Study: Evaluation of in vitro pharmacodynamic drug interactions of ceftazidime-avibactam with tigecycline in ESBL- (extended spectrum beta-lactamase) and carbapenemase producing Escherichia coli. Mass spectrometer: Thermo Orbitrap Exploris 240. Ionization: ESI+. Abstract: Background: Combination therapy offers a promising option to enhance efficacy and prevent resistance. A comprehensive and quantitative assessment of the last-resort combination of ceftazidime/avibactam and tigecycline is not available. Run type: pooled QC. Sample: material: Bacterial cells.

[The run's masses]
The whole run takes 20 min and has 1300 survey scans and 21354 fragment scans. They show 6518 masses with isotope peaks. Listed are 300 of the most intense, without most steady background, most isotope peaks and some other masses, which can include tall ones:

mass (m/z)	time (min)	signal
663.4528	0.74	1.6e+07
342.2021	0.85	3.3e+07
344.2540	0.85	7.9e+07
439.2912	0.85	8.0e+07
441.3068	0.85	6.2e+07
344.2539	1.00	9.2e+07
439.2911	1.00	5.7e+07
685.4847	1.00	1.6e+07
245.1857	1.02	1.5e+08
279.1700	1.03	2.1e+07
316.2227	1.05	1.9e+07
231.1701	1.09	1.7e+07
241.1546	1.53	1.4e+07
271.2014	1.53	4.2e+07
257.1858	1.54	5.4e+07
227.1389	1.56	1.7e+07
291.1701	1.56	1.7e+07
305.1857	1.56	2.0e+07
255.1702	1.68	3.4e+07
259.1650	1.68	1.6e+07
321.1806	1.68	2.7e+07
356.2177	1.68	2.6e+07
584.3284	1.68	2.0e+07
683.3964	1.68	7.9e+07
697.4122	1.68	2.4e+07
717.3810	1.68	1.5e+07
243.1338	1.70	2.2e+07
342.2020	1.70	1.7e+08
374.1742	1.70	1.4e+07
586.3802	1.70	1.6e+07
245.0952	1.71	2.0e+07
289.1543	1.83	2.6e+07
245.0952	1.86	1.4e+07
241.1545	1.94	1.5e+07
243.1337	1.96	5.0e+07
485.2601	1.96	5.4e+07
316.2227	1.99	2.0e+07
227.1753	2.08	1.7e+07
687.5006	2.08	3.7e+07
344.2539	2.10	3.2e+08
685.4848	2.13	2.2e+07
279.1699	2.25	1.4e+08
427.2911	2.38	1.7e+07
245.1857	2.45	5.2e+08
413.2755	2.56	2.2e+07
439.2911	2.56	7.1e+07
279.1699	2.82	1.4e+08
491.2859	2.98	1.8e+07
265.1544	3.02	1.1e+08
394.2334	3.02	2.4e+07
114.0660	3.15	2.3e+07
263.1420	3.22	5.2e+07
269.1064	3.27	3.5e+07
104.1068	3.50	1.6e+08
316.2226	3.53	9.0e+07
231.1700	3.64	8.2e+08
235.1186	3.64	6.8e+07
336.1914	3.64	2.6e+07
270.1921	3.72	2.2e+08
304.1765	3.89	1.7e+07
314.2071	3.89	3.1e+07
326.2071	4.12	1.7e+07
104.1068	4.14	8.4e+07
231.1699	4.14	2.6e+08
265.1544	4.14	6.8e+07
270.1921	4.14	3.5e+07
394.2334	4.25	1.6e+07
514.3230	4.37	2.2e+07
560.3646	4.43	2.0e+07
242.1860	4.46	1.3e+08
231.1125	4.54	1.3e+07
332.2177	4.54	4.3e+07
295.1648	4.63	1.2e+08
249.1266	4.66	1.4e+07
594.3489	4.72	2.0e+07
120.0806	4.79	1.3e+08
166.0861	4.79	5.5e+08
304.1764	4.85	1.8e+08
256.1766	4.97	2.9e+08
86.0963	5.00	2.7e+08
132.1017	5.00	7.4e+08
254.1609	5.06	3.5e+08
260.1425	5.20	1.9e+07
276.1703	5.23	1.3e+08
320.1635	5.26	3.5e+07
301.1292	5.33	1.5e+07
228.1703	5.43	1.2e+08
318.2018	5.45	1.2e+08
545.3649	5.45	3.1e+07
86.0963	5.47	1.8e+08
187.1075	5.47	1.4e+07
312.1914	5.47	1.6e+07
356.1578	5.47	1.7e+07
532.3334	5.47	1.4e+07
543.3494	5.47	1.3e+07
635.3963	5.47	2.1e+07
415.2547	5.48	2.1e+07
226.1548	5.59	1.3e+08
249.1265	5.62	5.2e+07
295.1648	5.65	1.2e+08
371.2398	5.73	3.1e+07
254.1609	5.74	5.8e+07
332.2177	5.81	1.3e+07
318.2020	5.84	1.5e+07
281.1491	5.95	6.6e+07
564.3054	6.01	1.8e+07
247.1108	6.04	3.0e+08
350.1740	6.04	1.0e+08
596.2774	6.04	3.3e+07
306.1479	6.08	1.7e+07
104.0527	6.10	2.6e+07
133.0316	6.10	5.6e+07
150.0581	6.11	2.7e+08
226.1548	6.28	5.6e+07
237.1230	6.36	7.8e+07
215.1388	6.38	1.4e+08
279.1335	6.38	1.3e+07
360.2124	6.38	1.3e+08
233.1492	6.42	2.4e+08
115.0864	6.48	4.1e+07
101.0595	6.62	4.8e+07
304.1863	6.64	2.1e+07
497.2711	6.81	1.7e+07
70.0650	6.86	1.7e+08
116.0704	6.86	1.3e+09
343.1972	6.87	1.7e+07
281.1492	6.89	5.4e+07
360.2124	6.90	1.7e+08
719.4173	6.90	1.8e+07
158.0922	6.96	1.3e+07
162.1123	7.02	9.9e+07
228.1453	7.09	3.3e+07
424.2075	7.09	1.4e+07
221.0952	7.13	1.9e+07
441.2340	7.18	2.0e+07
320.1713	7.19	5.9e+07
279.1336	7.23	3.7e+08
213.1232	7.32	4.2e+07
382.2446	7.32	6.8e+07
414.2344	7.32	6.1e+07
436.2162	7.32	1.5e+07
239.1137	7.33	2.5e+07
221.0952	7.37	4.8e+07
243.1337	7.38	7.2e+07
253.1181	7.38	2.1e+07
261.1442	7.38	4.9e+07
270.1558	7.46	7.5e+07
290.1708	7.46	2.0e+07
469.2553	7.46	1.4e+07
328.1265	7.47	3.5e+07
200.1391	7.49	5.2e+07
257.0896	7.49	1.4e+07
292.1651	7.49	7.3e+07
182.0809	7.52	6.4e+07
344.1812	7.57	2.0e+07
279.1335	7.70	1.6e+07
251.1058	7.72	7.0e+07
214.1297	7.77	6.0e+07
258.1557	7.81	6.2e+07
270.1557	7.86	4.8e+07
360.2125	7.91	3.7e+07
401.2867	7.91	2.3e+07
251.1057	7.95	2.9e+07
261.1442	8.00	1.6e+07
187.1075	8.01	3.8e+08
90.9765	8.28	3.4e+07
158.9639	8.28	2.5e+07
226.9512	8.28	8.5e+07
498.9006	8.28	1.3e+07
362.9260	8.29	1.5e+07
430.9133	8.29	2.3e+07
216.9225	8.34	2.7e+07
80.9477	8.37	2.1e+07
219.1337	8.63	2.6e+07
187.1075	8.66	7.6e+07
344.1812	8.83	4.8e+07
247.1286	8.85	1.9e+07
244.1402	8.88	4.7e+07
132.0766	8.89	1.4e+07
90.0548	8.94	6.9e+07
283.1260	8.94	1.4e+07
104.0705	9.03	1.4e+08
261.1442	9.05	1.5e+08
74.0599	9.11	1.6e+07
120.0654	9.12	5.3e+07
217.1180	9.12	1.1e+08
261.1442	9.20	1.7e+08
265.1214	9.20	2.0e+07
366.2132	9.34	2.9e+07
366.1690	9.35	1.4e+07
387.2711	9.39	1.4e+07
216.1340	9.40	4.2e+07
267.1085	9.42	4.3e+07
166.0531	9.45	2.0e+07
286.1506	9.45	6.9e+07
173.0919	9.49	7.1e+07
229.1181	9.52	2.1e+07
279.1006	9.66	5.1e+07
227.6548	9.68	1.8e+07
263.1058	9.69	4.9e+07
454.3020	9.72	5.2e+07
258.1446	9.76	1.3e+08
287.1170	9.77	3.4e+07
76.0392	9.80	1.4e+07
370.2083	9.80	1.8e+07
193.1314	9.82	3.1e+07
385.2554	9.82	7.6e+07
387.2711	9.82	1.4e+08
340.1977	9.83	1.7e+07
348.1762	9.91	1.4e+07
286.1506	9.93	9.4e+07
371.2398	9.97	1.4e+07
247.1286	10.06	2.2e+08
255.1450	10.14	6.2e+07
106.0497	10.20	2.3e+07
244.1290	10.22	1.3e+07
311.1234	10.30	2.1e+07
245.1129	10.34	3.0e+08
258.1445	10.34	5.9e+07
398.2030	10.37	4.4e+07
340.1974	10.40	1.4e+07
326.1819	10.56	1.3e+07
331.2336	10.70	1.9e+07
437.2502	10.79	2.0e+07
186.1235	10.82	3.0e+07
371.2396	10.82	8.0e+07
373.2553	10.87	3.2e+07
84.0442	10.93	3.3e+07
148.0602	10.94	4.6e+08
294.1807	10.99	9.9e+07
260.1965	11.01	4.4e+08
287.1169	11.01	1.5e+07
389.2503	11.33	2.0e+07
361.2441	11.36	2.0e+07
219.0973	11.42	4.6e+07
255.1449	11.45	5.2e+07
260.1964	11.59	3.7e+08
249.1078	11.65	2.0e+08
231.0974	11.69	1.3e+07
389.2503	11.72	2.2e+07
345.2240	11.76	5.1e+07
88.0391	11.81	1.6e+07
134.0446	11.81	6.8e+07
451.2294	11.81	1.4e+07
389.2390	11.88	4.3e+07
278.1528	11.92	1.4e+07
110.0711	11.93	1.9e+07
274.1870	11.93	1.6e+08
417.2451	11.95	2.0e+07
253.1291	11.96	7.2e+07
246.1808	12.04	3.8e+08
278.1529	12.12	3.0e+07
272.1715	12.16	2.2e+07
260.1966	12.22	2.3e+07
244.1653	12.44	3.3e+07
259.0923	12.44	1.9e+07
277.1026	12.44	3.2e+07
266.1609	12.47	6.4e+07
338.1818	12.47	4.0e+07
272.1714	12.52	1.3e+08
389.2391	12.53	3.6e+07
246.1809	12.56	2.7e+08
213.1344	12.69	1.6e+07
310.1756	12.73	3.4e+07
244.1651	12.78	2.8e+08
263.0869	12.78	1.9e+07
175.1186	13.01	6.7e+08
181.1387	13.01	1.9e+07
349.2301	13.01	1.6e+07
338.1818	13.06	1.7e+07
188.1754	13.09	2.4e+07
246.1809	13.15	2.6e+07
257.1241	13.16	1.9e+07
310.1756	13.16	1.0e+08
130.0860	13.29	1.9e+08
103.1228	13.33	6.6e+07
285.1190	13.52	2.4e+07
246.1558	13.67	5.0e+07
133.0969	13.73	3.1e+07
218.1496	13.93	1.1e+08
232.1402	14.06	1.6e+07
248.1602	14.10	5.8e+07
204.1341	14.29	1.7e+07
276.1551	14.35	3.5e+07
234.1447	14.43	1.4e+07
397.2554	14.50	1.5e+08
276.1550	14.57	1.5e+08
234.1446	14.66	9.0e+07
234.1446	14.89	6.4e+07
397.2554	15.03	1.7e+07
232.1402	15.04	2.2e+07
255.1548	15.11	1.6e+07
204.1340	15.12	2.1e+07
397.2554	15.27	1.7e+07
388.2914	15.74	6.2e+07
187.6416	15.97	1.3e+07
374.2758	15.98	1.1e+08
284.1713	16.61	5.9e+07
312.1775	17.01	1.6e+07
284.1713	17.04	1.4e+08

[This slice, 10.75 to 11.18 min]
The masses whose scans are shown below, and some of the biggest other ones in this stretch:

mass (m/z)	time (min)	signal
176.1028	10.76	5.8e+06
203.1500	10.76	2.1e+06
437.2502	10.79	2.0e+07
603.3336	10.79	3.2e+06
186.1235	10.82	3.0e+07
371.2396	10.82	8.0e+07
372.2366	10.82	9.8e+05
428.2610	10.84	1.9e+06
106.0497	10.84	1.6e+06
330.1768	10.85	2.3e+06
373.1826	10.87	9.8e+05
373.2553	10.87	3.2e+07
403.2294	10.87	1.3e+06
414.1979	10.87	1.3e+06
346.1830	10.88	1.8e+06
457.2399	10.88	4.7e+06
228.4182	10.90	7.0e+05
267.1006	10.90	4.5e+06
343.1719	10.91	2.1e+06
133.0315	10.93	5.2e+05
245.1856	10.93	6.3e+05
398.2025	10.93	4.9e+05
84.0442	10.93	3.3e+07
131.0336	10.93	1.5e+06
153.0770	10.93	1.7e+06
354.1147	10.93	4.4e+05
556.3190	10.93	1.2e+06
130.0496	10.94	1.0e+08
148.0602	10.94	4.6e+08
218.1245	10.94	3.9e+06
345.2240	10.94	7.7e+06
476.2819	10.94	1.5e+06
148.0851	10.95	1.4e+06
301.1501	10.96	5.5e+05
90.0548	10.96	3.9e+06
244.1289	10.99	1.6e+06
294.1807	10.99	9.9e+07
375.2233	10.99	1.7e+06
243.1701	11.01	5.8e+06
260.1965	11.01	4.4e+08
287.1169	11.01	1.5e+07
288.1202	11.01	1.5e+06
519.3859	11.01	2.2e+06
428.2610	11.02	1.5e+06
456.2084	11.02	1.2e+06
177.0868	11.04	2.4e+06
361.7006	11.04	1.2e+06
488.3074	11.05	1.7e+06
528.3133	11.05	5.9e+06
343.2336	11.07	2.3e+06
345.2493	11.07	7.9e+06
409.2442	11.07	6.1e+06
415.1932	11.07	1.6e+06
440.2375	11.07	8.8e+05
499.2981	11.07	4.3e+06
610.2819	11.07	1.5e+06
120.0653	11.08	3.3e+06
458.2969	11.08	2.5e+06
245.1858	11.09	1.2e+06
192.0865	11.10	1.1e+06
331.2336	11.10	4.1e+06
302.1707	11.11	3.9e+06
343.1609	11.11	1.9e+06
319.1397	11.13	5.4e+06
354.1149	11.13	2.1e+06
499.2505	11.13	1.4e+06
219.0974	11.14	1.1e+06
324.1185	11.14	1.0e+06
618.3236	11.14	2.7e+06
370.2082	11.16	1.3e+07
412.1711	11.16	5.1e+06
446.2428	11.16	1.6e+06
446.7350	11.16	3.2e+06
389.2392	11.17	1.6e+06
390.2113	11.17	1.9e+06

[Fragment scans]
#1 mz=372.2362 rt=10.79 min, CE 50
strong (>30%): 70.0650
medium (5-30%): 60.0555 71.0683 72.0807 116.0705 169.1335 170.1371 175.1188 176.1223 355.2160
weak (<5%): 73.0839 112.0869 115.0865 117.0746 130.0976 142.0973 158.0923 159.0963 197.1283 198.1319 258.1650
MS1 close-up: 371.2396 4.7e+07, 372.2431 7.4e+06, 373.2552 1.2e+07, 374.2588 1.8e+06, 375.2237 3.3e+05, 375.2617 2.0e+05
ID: Small ions: 169.1335 C9H17N2O+, 116.0705 C5H10NO2+, 72.0807 C4H10N+, 70.0650 C4H8N+. Commonly read as 70.0650 (proline immonium), though other structures fit. The spectrum may be mixed.

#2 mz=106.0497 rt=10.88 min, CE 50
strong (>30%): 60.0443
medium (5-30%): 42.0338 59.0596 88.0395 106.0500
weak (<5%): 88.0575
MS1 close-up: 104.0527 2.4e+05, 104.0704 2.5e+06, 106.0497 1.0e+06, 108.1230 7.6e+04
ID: Likely SERINE, NC(CO)C(=O)O (C3H7NO3, [M+H]+). Class: Carboxylic acids and derivatives.
Peak assignments: 106.0500 C3H8NO3+ precursor; 88.0395 C3H6NO2+; 60.0443 C2H6NO+; 42.0338 C2H4N+
Chance of each structure for C3H7NO3 [M+H]+: SERINE, NC(CO)C(=O)O: 72%; none of these: 28%

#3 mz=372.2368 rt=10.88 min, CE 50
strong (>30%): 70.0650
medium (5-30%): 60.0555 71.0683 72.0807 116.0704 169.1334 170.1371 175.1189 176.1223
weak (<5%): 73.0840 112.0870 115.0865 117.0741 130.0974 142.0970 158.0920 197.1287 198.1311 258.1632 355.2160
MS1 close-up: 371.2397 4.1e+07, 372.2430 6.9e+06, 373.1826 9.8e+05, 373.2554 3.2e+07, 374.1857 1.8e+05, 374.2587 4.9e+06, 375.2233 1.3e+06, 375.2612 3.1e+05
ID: Small ions: 169.1334 C9H17N2O+, 116.0704 C5H10NO2+, 72.0807 C4H10N+, 70.0650 C4H8N+. Commonly read as 70.0650 (proline immonium), though other structures fit. The spectrum may be mixed.

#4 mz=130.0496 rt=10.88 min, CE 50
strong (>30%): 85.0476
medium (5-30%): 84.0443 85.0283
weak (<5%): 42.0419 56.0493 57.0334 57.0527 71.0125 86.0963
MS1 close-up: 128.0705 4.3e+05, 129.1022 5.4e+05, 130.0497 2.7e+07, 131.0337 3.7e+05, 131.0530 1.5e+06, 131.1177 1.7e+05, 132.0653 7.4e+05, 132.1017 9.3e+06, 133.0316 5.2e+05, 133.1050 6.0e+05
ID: Composition C5H8NO3+; not identified further. Some main peaks are unassigned, so the spectrum may be mixed.

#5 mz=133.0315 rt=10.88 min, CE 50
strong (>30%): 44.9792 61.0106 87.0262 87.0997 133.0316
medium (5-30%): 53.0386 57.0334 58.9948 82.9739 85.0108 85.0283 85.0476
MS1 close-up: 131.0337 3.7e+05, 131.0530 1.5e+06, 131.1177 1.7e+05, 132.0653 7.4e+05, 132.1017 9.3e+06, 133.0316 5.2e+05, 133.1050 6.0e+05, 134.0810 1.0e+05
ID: C5H9O2S+; most likely C5H8O2S as [M+H]+. No structure assigned. The spectrum may be mixed.
Peak assignments: 133.0316 C5H9O2S+ precursor; 87.0262 C4H7S+; 85.0283 C4H5O2+; 85.0108 C4H5S+; 61.0106 C2H5S+; 58.9948 C2H3S+; 57.0334 C3H5O+; 53.0386 C4H5+; 44.9792 CHS+
Chance of each structure for C5H8O2S [M+H]+: 3-methylsulfanyloxolan-2-one, CSC1CCOC1=O: 19%; none of these: 81%

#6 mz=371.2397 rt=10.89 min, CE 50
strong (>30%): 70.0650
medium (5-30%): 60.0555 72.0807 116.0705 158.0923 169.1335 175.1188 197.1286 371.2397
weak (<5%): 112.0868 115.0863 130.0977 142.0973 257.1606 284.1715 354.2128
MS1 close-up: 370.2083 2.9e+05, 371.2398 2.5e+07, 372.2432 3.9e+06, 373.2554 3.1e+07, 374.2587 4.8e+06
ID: Tentatively prolylvalylarginine, CC(C)C(NC(=O)C1CCCN1)C(=O)NC(CCCN=C(N)N)C(=O)O or a related isomer (C16H30N6O4, [M+H]+).
Peak assignments: 371.2397 C16H31N6O4+ precursor; 354.2128 C16H28N5O4+; 197.1286 C10H17N2O2+; 175.1188 C6H15N4O2+; 169.1335 C9H17N2O+; 158.0923 C6H12N3O2+; 116.0705 C5H10NO2+; 112.0868 C5H10N3+; 72.0807 C4H10N+; 70.0650 C4H8N+

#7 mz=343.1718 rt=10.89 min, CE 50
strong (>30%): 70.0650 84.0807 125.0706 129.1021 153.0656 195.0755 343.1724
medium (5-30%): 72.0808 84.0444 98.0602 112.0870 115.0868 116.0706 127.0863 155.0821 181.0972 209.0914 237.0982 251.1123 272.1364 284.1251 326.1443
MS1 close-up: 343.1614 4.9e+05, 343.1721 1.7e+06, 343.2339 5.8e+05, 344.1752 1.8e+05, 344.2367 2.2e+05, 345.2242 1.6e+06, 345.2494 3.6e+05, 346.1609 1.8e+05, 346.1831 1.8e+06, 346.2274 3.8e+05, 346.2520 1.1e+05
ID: Composition C13H23N6O5+; not identified further. This scan alone may not settle the call.
Peak assignments: 343.1724 C13H23N6O5+ precursor; 237.0982 C10H13N4O3+; 209.0914 C10H13N2O3+; 195.0755 C9H11N2O3+; 181.0972 C9H13N2O2+; 155.0821 C7H11N2O2+; 153.0656 C7H9N2O2+; 129.1021 C6H13N2O+; 127.0863 C6H11N2O+; 125.0706 C6H9N2O+; 116.0706 C5H10NO2+; 115.0868 C5H11N2O+; 112.0870 C5H10N3+; 98.0602 C5H8NO+; 84.0807 C5H10N+; 84.0444 C4H6NO+; 72.0808 C4H10N+; 70.0650 C4H8N+

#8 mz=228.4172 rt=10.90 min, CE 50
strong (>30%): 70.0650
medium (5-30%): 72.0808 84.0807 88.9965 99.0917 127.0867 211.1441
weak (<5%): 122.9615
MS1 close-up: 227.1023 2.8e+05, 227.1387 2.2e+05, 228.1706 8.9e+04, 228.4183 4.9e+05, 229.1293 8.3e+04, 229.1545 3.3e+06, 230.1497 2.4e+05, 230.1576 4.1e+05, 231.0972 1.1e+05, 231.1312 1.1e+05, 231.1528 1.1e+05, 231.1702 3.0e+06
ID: Not annotated.

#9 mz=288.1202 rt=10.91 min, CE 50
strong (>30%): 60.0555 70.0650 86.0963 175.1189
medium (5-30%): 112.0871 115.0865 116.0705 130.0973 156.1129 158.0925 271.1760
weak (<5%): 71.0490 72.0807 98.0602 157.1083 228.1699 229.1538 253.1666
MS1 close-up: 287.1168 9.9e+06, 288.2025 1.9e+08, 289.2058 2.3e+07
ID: Likely methionylhistidine, CSCCC(N)C(=O)NC(Cc1cnc[nH]1)C(=O)O or a close isomer (C11H18N4O3S, [M+H]+). The selected precursor is its M+1 isotope peak. The spectrum may be mixed.

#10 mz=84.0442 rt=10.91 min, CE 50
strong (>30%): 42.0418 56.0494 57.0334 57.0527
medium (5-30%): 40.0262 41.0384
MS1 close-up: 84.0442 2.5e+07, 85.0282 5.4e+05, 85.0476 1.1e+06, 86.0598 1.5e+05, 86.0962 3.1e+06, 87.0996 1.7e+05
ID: Elutes with scan 4, whose fragments include this mass, so it may be a piece broken off in the ion source. Without that clue: Tentative composition C4H6NO+. May be an in-source fragment. Some main peaks are unassigned, so the spectrum may be mixed.

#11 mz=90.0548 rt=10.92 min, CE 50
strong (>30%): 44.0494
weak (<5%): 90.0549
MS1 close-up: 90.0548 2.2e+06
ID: C3H8NO2+; most likely C3H7NO2 as [M+H]+. No structure assigned. This scan alone may not settle the call.
Peak assignments: 90.0549 C3H8NO2+ precursor; 44.0494 C2H6N+
Chance of each structure for C3H7NO2 [M+H]+: Alanine, CC(N)C(=O)O: 31%; Sarcosine, CNCC(=O)O: 3%; beta-Alanine, NCCC(=O)O: 3%; none of these: 63%

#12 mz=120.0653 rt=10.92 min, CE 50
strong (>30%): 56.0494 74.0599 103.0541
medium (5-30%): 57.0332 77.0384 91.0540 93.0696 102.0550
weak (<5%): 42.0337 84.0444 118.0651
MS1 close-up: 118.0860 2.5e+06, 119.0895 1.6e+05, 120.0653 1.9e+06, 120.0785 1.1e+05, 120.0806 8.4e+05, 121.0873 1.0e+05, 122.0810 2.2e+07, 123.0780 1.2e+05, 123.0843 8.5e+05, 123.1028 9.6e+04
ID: Composition C4H10NO3+; not identified further.
Peak assignments: 102.0550 C4H8NO2+; 74.0599 C3H8NO+; 57.0332 C3H5O+; 56.0494 C3H6N+

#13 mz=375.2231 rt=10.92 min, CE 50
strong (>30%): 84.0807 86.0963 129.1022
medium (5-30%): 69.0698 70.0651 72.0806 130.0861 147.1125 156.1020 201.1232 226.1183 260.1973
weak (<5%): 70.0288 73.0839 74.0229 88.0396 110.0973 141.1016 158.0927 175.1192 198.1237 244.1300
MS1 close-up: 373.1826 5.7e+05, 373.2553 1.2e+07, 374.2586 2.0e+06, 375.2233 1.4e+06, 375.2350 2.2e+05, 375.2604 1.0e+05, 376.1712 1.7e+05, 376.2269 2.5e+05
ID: C16H31N4O6+; most likely C16H30N4O6 as [M+H]+. No structure assigned.
Peak assignments: 260.1973 C12H26N3O3+; 226.1183 C10H16N3O3+; 201.1232 C9H17N2O3+; 198.1237 C9H16N3O2+; 156.1020 C8H14NO2+; 147.1125 C6H15N2O2+; 130.0861 C6H12NO2+; 129.1022 C6H13N2O+; 86.0963 C5H12N+; 84.0807 C5H10N+; 72.0806 C4H10N+; 70.0651 C4H8N+; 70.0288 C3H4NO+; 69.0698 C5H9+
Chance of each structure for C16H30N4O6 [M+H]+: isoleucylaspartyllysine, CCC(C)C(N)C(=O)NC(CC(=O)O)C(=O)NC(CCCCN)C(=O)O: 24%; leucylaspartyllysine, CC(C)CC(N)C(=O)NC(CC(=O)O)C(=O)NC(CCCCN)C(=O)O: 7%; none of these: 69%

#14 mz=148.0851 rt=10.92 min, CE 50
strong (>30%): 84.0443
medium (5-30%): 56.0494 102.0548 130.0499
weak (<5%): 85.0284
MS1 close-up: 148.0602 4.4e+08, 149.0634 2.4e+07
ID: Small ions: 102.0548 C4H8NO2+, 56.0494 C3H6N+. The spectrum may be mixed.

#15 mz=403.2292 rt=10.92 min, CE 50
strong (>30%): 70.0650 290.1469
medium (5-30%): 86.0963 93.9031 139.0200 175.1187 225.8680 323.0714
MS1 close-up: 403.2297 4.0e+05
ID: Tentative composition C16H31N6O6+.
Peak assignments: 175.1187 C6H15N4O2+; 86.0963 C5H12N+; 70.0650 C4H8N+
Chance of each structure for C16H30N6O6 [M+H]+: isoleucylaspartylarginine, CCC(C)C(N)C(=O)NC(CC(=O)O)C(=O)NC(CCCN=C(N)N)C(=O)O: 15%; leucylaspartylarginine, CC(C)CC(N)C(=O)NC(CC(=O)O)C(=O)NC(CCCN=C(N)N)C(=O)O: 3%; none of these: 82%

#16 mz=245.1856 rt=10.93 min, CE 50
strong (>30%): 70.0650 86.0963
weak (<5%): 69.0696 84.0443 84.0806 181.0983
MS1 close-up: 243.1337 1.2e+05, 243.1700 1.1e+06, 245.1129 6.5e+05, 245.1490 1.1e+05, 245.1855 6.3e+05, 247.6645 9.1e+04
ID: Composition C12H25N2O3+; not identified further. Class: Carboxylic acids and derivatives. This scan alone may not settle the call. The spectrum may be mixed.
Peak assignments: 86.0963 C5H12N+; 70.0650 C4H8N+
Chance of each structure for C12H24N2O3 [M+H]+: 6-amino-2-(hexanoylamino)hexanoic acid, CCCCCC(=O)NC(CCCCN)C(=O)O: 10%; Ornithine-C7:0, CCCCCCC(=O)NC(CCCN)C(=O)O: 4%; none of these: 86%

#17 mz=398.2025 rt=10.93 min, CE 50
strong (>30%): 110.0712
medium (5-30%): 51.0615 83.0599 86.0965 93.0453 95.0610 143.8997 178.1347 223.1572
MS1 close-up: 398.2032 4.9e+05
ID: Tentatively CCC(C)C(NC(=O)C(N)Cc1cnc[nH]1)C(=O)NC(CCC(=O)O)C(=O)O or a related isomer (C17H27N5O6, [M+H]+). Class: Polypeptides.
Peak assignments: 223.1572 C13H21NO2+•; 178.1347 C12H18O+•; 110.0712 C5H8N3+; 95.0610 C5H7N2+; 93.0453 C5H5N2+; 86.0965 C5H12N+; 83.0599 C4H7N2+
Chance of each structure for C17H27N5O6 [M+H]+: CCC(C)C(NC(=O)C(N)Cc1cnc[nH]1)C(=O)NC(CCC(=O)O)C(=O)O: 40%; CC(C)CC(NC(=O)C(N)Cc1cnc[nH]1)C(=O)NC(CCC(=O)O)C(=O)O: 8%; none of these: 52%

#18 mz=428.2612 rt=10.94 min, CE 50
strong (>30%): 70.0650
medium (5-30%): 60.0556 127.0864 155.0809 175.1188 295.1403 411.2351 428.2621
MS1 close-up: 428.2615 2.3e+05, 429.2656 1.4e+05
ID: Small ions: 155.0809 C7H11N2O2+, 127.0864 C6H11N2O+, 70.0650 C4H8N+. Commonly read as 70.0650 (proline immonium), though other structures fit.

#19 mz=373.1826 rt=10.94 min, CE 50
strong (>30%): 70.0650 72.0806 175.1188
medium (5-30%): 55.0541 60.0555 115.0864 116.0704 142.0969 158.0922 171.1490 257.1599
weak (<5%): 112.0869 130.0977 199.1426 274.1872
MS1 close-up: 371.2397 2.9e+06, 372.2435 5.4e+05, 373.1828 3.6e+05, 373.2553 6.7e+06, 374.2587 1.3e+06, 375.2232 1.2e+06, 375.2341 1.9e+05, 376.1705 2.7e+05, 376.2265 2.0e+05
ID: Small ions: 171.1490 C9H19N2O+, 158.0922 C6H12N3O2+, 116.0704 C5H10NO2+, 115.0864 C5H11N2O+, 72.0806 C4H10N+, 70.0650 C4H8N+, 55.0541 C4H7+. Commonly read as 70.0650 (proline immonium), though other structures fit. The spectrum may be mixed.

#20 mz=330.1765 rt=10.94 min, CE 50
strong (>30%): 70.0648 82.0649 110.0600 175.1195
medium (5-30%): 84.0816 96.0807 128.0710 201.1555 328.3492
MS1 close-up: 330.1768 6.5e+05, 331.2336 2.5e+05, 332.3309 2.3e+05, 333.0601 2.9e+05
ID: C13H24N5O5+; most likely C13H23N5O5 as [M+H]+. No structure assigned. This scan alone may not settle the call.
Peak assignments: 175.1195 C6H15N4O2+; 128.0710 C6H10NO2+; 110.0600 C6H8NO+; 96.0807 C6H10N+; 84.0816 C5H10N+; 82.0649 C5H8N+; 70.0648 C4H8N+

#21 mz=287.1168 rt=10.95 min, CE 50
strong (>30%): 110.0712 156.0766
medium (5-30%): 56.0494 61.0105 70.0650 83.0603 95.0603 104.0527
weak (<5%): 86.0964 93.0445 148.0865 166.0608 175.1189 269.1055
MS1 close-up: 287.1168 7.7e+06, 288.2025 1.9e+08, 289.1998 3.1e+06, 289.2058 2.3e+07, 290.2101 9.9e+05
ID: Likely methionylhistidine, CSCCC(N)C(=O)NC(Cc1cnc[nH]1)C(=O)O or a close isomer (C11H18N4O3S, [M+H]+).
Peak assignments: 175.1189 C6H15N4O2+; 156.0766 C6H10N3O2+; 110.0712 C5H8N3+; 104.0527 C4H10NS+; 95.0603 C5H7N2+; 93.0445 C5H5N2+; 86.0964 C5H12N+; 83.0603 C4H7N2+; 70.0650 C4H8N+; 61.0105 C2H5S+; 56.0494 C3H6N+

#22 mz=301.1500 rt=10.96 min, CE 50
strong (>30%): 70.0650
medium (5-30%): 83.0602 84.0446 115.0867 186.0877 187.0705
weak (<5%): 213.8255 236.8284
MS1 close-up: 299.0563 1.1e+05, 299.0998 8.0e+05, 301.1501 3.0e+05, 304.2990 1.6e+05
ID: Likely Pro-Gln-Gly, NC(=O)CCC(NC(=O)C1CCCN1)C(=O)NCC(=O)O or a close isomer (C12H20N4O5, [M+H]+).
Peak assignments: 187.0705 C7H11N2O4+; 186.0877 C7H12N3O3+; 115.0867 C5H11N2O+; 84.0446 C4H6NO+; 83.0602 C4H7N2+; 70.0650 C4H8N+

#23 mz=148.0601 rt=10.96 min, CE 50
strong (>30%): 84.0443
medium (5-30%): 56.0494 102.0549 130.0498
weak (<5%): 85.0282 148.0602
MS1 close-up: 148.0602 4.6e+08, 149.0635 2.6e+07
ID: Neutral formula C5H9NO4 ([M+H]+); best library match glutamic acid, SMILES NC(CCC(=O)O)C(=O)O.
Peak assignments: 148.0602 C5H10NO4+ precursor; 130.0498 C5H8NO3+; 102.0549 C4H8NO2+; 85.0282 C4H5O2+; 84.0443 C4H6NO+; 56.0494 C3H6N+

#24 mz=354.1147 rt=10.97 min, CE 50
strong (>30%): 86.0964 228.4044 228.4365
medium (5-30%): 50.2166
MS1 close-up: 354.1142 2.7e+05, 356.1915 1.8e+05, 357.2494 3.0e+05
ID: Composition C12H24N3O5S2+; not identified further. This scan alone may not settle the call. Some main peaks are unassigned, so the spectrum may be mixed.

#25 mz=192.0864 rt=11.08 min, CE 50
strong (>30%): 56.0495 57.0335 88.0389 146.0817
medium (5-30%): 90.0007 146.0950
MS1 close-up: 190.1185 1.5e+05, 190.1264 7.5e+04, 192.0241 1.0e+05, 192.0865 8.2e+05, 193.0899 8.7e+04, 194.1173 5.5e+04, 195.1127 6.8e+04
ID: C7H14NO5+; most likely C7H13NO5 as [M+H]+. No structure assigned. Class: Carboxylic acids and derivatives.
Peak assignments: 146.0817 C6H12NO3+; 88.0389 C3H6NO2+; 57.0335 C3H5O+; 56.0495 C3H6N+
Chance of each structure for C7H13NO5 [M+H]+: CC(NC(C(=O)O)C(C)O)C(=O)O: 24%; CC(CO)NC(CC(=O)O)C(=O)O: 8%; none of these: 68%

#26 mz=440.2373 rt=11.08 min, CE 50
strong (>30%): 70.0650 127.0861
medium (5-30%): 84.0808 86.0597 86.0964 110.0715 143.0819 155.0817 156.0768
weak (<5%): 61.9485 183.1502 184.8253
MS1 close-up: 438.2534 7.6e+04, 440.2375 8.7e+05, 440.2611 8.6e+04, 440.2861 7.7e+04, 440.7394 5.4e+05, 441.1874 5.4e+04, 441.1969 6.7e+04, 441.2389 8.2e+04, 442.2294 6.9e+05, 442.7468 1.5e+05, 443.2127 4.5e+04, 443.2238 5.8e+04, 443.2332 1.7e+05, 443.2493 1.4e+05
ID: Small ions: 156.0768 C6H10N3O2+, 155.0817 C7H11N2O2+, 127.0861 C6H11N2O+, 110.0715 C5H8N3+, 86.0964 C5H12N+, 86.0597 C4H8NO+, 84.0808 C5H10N+, 70.0650 C4H8N+. Commonly read as 70.0650 (proline immonium), though other structures fit.

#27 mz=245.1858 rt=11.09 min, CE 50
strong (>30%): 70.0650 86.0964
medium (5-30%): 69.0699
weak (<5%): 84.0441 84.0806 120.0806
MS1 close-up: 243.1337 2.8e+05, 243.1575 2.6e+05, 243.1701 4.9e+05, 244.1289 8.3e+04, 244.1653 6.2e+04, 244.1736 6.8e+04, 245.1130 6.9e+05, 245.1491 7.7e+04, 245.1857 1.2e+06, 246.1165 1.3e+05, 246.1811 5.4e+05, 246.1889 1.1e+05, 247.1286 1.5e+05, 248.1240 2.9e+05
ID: Tentatively H-Leu-Ile-OH, CCC(C)C(NC(=O)C(N)CC(C)C)C(=O)O or a related isomer (C12H24N2O3, [M+H]+). Class: Carboxylic acids and derivatives.
Peak assignments: 86.0964 C5H12N+; 70.0650 C4H8N+; 69.0699 C5H9+

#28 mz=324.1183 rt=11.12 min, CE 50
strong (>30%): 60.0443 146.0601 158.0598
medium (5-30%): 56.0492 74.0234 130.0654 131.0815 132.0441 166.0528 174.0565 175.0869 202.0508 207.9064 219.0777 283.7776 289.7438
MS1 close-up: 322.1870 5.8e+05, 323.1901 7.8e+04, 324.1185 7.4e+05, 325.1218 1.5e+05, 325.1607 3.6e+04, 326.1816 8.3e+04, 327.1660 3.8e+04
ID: C14H18N3O6+; most likely C14H17N3O6 as [M+H]+. No structure assigned.
Peak assignments: 175.0869 C10H11N2O+; 158.0598 C10H8NO+; 146.0601 C9H8NO+; 132.0441 C8H6NO+; 131.0815 C5H11N2O2+; 130.0654 C9H8N+; 74.0234 C2H4NO2+; 60.0443 C2H6NO+; 56.0492 C3H6N+
Chance of each structure for C14H17N3O6 [M+H]+: NC(CO)C(=O)NC(CC1(O)C(=O)Nc2ccccc21)C(=O)O (in silico): 14%; none of these: 86%

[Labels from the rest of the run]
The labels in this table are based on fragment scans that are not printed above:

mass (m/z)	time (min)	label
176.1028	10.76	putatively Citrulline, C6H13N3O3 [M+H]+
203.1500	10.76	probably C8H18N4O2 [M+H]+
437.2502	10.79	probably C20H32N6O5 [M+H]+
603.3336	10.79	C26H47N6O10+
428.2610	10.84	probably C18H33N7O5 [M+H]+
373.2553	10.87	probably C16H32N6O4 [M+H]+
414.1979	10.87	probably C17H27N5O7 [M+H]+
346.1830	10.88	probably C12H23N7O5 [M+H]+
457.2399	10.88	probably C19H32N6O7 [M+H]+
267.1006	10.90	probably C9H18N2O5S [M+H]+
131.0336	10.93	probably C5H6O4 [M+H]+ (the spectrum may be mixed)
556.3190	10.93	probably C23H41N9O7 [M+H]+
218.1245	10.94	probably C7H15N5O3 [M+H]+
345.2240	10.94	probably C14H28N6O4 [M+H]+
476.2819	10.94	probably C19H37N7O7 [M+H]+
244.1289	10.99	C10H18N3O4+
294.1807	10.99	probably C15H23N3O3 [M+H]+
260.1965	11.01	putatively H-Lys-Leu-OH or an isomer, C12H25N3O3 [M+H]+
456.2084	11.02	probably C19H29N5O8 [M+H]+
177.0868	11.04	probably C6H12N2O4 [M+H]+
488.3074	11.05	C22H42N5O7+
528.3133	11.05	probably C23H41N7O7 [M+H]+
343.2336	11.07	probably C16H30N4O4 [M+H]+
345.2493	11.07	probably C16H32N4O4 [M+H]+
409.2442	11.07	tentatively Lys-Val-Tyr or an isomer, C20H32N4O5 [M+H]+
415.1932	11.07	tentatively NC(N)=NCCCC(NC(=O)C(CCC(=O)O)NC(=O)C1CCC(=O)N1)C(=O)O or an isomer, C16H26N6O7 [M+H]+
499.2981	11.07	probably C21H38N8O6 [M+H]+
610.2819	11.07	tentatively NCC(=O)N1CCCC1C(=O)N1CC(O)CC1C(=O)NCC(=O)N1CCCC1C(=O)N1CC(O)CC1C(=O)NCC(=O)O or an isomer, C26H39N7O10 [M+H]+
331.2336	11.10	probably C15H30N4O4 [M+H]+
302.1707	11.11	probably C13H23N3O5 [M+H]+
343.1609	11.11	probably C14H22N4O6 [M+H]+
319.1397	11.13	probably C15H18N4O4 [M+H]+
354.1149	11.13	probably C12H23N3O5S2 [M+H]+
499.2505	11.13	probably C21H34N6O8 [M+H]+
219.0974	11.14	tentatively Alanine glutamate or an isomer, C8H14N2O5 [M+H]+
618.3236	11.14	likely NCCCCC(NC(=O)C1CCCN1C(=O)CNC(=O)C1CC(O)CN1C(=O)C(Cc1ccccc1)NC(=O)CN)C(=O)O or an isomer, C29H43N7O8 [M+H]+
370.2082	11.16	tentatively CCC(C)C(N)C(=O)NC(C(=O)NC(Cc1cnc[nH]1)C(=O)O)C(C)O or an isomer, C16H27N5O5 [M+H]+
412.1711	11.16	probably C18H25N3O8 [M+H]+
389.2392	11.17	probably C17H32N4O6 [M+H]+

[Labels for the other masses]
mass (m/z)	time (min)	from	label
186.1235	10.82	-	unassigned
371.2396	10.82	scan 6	tentatively prolylvalylarginine or an isomer, C16H30N6O4 [M+H]+
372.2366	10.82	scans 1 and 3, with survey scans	probably an isotope peak of 371.2396
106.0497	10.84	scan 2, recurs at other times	likely SERINE, C3H7NO3 [M+H]+ (perhaps background, or a peak's tail)
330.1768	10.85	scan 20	probably C13H23N5O5 [M+H]+
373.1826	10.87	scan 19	unassigned
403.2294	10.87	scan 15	tentatively C16H31N6O6+
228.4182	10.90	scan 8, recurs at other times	unassigned (perhaps background, or a peak's tail)
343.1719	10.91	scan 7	probably C13H23N6O5+
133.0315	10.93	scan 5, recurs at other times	probably C5H8O2S [M+H]+ (the spectrum may be mixed) (perhaps background, or a peak's tail)
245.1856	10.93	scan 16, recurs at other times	probably C12H25N2O3+ (the spectrum may be mixed) (perhaps background, or a peak's tail)
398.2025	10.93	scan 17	tentatively CCC(C)C(NC(=O)C(N)Cc1cnc[nH]1)C(=O)NC(CCC(=O)O)C(=O)O or an isomer, C17H27N5O6 [M+H]+
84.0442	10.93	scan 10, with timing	C4H6NO+, probably an in-source fragment of the molecule that gives 148.0602 (putatively glutamic acid)
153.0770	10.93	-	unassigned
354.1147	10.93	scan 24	probably C12H24N3O5S2+ (the spectrum may be mixed)
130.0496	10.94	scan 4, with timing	probably [M+H-H2O]+ of the molecule that gives 148.0602 (putatively glutamic acid)
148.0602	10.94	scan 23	putatively glutamic acid, C5H9NO4 [M+H]+
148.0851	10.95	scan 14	unassigned
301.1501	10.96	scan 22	likely Pro-Gln-Gly or an isomer, C12H20N4O5 [M+H]+
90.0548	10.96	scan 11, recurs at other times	probably C3H7NO2 [M+H]+ (perhaps background, or a peak's tail)
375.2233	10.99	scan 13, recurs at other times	probably C16H30N4O6 [M+H]+ (perhaps background, or a peak's tail)
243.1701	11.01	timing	probably [M+H-NH3]+ of the molecule that gives 260.1965 (putatively H-Lys-Leu-OH or an isomer)
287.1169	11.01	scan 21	likely methionylhistidine or an isomer, C11H18N4O3S [M+H]+
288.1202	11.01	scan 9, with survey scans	probably an isotope peak of 287.1169
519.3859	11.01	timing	probably [2M+H]+ of the molecule that gives 260.1965 (putatively H-Lys-Leu-OH or an isomer)
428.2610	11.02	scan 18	unassigned
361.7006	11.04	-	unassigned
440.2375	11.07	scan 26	unassigned
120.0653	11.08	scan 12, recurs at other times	C4H10NO3+ (perhaps background, or a peak's tail)
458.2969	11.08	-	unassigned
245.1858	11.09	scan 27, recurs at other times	tentatively H-Leu-Ile-OH or an isomer, C12H24N2O3 [M+H]+ (perhaps background, or a peak's tail)
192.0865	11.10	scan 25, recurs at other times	probably C7H13NO5 [M+H]+ (perhaps background, or a peak's tail)
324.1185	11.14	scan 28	probably C14H17N3O6 [M+H]+
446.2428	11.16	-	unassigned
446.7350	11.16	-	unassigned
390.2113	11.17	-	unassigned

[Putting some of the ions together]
- At 10.94 min, 3 masses probably come from one molecule, putatively glutamic acid (C5H9NO4): 148.0602 [M+H]+, 130.0496 [M+H-H2O]+ and 84.0442 fragment.
- At 11.01 min, 3 masses probably come from one molecule, putatively H-Lys-Leu-OH or an isomer (C12H25N3O3): 260.1965 [M+H]+, 519.3859 [2M+H]+ and 243.1701 [M+H-NH3]+.